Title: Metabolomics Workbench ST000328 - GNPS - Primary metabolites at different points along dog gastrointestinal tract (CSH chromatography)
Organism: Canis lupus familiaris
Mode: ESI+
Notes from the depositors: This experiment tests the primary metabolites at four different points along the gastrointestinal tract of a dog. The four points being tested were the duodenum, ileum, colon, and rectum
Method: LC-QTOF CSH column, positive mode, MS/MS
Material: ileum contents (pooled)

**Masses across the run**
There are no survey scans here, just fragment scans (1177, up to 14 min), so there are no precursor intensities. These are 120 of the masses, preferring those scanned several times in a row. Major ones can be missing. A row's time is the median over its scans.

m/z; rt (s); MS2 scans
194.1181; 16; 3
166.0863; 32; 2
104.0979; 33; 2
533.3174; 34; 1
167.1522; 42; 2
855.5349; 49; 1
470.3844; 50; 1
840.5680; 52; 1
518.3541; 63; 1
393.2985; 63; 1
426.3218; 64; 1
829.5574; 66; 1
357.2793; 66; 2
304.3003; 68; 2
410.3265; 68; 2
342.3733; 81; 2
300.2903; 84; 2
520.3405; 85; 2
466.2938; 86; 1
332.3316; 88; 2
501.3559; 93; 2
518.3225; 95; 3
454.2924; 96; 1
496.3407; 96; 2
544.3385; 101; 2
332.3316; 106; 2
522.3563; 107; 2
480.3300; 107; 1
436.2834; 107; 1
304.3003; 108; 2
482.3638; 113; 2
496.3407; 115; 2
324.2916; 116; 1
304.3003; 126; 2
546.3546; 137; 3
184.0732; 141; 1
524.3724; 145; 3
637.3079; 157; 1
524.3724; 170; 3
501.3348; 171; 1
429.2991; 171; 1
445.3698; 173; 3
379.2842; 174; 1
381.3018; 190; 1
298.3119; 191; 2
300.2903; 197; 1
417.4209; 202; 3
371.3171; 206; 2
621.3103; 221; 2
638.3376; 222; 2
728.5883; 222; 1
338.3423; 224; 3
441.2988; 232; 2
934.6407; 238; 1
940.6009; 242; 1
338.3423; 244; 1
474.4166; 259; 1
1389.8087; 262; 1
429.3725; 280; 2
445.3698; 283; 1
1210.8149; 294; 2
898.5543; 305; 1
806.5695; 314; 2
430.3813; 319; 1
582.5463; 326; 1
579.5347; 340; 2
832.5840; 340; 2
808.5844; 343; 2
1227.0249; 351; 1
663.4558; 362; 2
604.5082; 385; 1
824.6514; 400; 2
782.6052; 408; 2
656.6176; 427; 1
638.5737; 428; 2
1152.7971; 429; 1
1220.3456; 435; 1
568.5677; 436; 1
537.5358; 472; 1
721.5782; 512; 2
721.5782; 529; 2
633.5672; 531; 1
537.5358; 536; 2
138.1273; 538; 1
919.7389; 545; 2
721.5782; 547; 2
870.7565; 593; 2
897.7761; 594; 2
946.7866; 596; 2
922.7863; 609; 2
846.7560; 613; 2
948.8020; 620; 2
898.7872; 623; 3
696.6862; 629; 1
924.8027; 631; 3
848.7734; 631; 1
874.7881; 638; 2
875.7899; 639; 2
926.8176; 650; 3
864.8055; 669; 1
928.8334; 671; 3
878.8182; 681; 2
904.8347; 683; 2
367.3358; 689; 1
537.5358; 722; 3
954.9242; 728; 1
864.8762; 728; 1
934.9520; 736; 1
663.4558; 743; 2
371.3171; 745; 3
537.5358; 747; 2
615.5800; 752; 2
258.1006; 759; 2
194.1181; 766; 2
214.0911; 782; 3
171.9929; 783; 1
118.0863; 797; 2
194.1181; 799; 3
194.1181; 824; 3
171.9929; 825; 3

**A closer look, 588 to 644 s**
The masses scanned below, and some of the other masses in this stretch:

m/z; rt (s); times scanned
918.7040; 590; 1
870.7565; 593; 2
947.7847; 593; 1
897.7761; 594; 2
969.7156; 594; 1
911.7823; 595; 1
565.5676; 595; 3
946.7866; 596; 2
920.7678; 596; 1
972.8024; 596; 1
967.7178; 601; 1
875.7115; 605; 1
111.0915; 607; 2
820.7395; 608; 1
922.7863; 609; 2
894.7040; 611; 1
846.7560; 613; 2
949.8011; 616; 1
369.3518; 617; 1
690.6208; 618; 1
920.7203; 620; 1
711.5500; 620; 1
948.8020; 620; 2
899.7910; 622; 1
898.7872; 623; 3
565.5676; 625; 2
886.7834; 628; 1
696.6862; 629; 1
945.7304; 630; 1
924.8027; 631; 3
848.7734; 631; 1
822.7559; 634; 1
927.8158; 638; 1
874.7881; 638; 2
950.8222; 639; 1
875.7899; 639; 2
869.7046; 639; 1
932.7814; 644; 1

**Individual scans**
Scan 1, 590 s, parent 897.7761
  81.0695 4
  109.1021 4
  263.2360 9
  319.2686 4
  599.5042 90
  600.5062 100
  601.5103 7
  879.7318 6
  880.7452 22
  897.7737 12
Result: Ion formula probably C57H102NO6+.

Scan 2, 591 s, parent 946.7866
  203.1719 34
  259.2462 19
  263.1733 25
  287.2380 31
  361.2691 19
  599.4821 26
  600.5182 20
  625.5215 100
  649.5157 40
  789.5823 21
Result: The ion is C61H104NO6+. Confidence 0.97. Class: Glycerolipids.

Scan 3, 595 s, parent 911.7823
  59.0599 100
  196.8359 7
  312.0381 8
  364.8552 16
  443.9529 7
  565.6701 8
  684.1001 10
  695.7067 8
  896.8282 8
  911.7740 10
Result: The ion is C57H103N2O6+. This ion alone may not settle the call. Confidence 0.95.

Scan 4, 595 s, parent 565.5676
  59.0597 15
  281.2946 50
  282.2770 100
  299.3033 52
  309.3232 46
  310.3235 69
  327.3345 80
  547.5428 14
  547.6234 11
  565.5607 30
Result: [M+H]+ of C36H72N2O2; a weak lead is N-[2-(hexadecanoylamino)ethyl]octadecanamide, CCCCCCCCCCCCCCCCCC(=O)NCCNC(=O)CCCCCCCCCCCCCCC or something close to it. A better scan would help confirm this. Confidence 0.69.

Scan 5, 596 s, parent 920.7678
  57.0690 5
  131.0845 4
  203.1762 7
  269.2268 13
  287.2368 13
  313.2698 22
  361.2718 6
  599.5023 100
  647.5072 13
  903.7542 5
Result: Likely formula C59H98O6 ([M+NH4]+, ion C59H102NO6+). Confidence 0.86. Class: Glycerolipids. A better scan would help confirm this.

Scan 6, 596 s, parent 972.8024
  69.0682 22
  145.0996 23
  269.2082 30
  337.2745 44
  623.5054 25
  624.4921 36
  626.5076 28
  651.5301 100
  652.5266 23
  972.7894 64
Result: The ion is C63H106NO6+.

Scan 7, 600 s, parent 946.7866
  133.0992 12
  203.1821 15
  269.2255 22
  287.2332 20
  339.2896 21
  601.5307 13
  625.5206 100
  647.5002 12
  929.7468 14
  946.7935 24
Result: The ion is C61H104NO6+. Confidence 1.00. Class: Glycerolipids.

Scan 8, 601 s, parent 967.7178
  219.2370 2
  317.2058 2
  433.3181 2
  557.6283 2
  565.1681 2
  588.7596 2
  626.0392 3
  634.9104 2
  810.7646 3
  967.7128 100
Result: The ion is C61H100KO6+. This ion alone may not settle the call.

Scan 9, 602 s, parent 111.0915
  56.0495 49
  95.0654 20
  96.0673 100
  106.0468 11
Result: Ion formula probably C6H11N2+. Confidence 0.79.

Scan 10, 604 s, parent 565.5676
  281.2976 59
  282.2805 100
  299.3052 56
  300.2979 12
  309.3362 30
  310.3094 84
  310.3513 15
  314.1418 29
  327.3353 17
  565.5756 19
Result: Ion formula probably C36H73N2O2+.

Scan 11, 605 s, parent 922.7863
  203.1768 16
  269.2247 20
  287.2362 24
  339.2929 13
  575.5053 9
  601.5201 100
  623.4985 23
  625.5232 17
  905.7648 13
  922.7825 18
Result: Peaks explained: 623.4985 C41H67O4+, 287.2362 C20H31O+, 269.2247 C20H29+. The ion is C59H104NO6+. Confidence 1.00. Class: Glycerolipids.

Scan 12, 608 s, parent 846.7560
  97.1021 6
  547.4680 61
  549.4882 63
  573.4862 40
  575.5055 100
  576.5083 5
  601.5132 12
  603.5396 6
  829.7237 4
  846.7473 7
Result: Peaks explained: 573.4862 C37H65O4+, 547.4680 C35H63O4+. triacylglycerol; TG 50:3; C53H96O6; [M+NH4]+. Only the total of carbons and double bonds is known.

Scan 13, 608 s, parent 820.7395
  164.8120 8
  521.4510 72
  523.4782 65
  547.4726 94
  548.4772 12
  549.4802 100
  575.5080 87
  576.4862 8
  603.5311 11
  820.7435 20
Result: The ion is best explained as C51H98NO6+.

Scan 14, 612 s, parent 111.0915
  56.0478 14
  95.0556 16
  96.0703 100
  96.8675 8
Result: Ion formula probably C6H11N2+. A better scan would help confirm this. Much of the strong signal is not assigned to this ion.

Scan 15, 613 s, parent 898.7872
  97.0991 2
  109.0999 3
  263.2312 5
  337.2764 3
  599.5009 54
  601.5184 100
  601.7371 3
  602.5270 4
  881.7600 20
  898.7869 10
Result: [M+NH4]+ of TG 54:5, C57H100O6 (rule-based lipid annotation).

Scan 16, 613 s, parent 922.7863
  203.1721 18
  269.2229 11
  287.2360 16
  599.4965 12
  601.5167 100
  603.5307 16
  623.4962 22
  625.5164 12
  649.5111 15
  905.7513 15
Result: Likely formula C59H100O6 ([M+NH4]+, ion C59H104NO6+). Confidence 0.99. Class: Glycerolipids.

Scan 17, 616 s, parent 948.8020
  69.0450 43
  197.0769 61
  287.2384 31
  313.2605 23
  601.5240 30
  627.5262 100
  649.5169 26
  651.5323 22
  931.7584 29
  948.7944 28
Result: Fragment formulas: 651.5323 C43H71O4+, 649.5169 C43H69O4+. The ion is C61H106NO6+.

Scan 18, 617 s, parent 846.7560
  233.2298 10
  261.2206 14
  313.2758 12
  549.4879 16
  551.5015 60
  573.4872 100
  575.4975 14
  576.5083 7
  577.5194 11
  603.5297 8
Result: Fragments: 573.4872 C37H65O4+, 551.5015 C35H67O4+. Level 3: TG 50:3 | C53H96O6 | [M+NH4]+. Sum composition; the individual chains are not resolved.

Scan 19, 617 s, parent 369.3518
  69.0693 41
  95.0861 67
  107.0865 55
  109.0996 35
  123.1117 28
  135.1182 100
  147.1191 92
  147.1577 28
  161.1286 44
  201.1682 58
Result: The ion is C27H45+. Much of the strong signal is not assigned to this ion.

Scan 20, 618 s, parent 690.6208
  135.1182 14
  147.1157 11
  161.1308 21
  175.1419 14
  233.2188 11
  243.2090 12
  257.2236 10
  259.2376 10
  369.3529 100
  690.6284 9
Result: Level 3: CE 20:4 | C47H76O2 | [M+NH4]+.

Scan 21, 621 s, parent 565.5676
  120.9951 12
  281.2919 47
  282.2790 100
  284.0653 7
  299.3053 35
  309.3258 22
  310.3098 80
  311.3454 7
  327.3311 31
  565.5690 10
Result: Likely N-[2-(hexadecanoylamino)ethyl]octadecanamide, CCCCCCCCCCCCCCCCCC(=O)NCCNC(=O)CCCCCCCCCCCCCCC or a close isomer (C36H72N2O2, [M+H]+). Confidence 0.74. Class: Fatty Acyls. A better scan would help confirm this.

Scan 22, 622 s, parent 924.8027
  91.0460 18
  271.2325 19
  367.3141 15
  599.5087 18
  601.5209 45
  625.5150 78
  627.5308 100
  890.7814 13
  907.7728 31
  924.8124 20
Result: Assigned product ions: 907.7728 C59H103O6+, 627.5308 C41H71O4+, 625.5150 C41H69O4+. Level 3: TG 56:6 | C59H102O6 | [M+NH4]+. Only the total of carbons and double bonds is known.

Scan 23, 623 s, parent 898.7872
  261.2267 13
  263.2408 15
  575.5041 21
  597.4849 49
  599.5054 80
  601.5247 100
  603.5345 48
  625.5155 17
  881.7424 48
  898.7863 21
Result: The ion is C57H104NO6+. Confidence 1.00. Class: Glycerolipids.

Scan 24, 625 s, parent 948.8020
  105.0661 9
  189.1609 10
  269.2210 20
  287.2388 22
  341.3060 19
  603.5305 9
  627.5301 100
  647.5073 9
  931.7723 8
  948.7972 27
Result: Likely formula C61H102O6 ([M+NH4]+, ion C61H106NO6+). Confidence 0.99. Class: Glycerolipids.

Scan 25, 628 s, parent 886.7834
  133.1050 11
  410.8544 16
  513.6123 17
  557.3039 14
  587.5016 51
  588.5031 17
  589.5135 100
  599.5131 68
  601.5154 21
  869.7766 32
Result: Ion formula probably C56H104NO6+. A better scan would help confirm this.

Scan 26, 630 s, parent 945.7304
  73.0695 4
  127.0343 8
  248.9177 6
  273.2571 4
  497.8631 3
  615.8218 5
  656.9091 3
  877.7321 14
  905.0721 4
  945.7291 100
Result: Elutes with scan 22, and the two masses fit one molecule, C59H102O6, as [M+NH4]+ there and [M+K]+ here. So this ion is probably C59H102KO6+.

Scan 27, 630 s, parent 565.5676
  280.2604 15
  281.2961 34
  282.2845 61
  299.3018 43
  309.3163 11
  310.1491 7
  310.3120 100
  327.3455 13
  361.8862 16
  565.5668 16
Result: The ion is C36H73N2O2+. A better scan would help confirm this.

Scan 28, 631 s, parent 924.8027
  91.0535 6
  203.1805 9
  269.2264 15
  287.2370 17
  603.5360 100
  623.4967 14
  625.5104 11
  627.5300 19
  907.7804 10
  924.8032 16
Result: The ion is C59H106NO6+. Confidence 0.99. Class: Glycerolipids.

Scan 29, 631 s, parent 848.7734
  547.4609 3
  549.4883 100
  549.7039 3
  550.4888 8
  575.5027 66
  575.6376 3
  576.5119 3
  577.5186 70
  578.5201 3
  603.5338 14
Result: [M+NH4]+ of TG 50:2, C53H98O6 (rule-based lipid annotation). Only the total of carbons and double bonds is known.

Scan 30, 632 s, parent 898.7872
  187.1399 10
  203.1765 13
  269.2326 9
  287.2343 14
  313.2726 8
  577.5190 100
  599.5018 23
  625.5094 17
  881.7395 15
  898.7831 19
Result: The ion is C57H104NO6+. Confidence 1.00. Class: Glycerolipids.

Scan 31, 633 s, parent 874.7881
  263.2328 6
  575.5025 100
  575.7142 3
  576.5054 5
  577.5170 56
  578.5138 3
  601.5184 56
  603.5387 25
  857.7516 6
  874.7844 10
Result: Fragments: 577.5170 C37H69O4+, 575.5025 C37H67O4+. The ion is C55H104NO6+. Confidence 1.00. Class: Glycerolipids.

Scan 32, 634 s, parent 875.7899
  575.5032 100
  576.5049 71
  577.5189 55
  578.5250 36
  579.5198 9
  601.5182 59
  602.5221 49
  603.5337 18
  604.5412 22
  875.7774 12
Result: Ion formula probably C55H104NO6+.

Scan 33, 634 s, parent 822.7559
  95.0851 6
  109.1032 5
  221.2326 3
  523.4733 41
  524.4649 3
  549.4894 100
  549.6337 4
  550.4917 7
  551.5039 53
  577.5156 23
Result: Lipid: TG 48:1 (C51H96O6, [M+NH4]+). Only the total of carbons and double bonds is known.

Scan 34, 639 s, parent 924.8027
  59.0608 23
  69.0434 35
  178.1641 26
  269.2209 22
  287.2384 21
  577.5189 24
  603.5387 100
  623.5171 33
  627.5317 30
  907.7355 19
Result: The ion is C59H106NO6+.

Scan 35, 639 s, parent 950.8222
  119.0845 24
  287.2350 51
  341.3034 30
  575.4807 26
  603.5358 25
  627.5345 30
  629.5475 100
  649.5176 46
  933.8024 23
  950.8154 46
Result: Fragment formulas: 649.5176 C43H69O4+, 629.5475 C41H73O4+, 287.2350 C20H31O+. Ion formula probably C61H108NO6+. Confidence 0.74. Class: Glycerolipids.

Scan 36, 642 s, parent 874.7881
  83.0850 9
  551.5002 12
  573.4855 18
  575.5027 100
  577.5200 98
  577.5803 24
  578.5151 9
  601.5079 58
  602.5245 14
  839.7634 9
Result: The ion is C55H104NO6+. A better scan would help confirm this.

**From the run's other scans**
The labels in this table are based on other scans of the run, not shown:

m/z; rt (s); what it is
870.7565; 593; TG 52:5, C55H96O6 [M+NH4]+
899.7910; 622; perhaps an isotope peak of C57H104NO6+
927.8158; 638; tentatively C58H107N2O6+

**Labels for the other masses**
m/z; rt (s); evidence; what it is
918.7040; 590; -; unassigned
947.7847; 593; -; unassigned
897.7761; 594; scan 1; perhaps an isotope peak of C57H102NO6+
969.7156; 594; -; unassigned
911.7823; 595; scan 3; probably C57H103N2O6+
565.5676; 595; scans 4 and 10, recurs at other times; tentatively N-[2-(hexadecanoylamino)ethyl]octadecanamide or an isomer, C36H72N2O2 [M+H]+, usually a lab contaminant (perhaps background, or a peak's tail)
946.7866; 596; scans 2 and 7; C61H104NO6+
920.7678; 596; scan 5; probably C59H98O6 [M+NH4]+
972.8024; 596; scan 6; probably C63H106NO6+
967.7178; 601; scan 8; probably C61H100KO6+
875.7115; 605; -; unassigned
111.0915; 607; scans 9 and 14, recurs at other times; tentatively C6H11N2+ (perhaps background, or a peak's tail)
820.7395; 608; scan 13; C51H98NO6+
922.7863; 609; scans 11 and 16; probably C59H100O6 [M+NH4]+
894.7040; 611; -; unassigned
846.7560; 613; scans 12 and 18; TG 50:3, C53H96O6 [M+NH4]+
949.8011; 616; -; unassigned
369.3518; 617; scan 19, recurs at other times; probably C27H45+ (the spectrum may be mixed) (perhaps background, or a peak's tail)
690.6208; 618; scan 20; CE 20:4, C47H76O2 [M+NH4]+
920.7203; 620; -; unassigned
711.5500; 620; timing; probably [M+K]+ of the molecule that gives 690.6208 (CE 20:4)
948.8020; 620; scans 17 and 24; probably C61H102O6 [M+NH4]+
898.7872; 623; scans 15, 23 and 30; TG 54:5, C57H100O6 [M+NH4]+
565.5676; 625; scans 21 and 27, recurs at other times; likely N-[2-(hexadecanoylamino)ethyl]octadecanamide or an isomer, C36H72N2O2 [M+H]+, usually a lab contaminant (perhaps background, or a peak's tail)
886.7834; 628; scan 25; tentatively C56H104NO6+
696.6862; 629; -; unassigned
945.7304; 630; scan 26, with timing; probably [M+K]+ of the molecule that gives 924.8027 (TG 56:6)
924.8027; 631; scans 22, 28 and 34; TG 56:6, C59H102O6 [M+NH4]+
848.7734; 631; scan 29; TG 50:2, C53H98O6 [M+NH4]+
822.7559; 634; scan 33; TG 48:1, C51H96O6 [M+NH4]+
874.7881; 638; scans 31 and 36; C55H104NO6+
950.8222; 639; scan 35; tentatively C61H108NO6+
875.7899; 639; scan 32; perhaps an isotope peak of C55H104NO6+
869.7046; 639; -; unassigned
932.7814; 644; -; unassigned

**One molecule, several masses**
- At 618 s, 2 masses probably come from one molecule, CE 20:4 (C47H76O2): 690.6208 [M+NH4]+ and 711.5500 [M+K]+.
- At 631 s, 2 masses probably come from one molecule, TG 56:6 (C59H102O6): 924.8027 [M+NH4]+ and 945.7304 [M+K]+.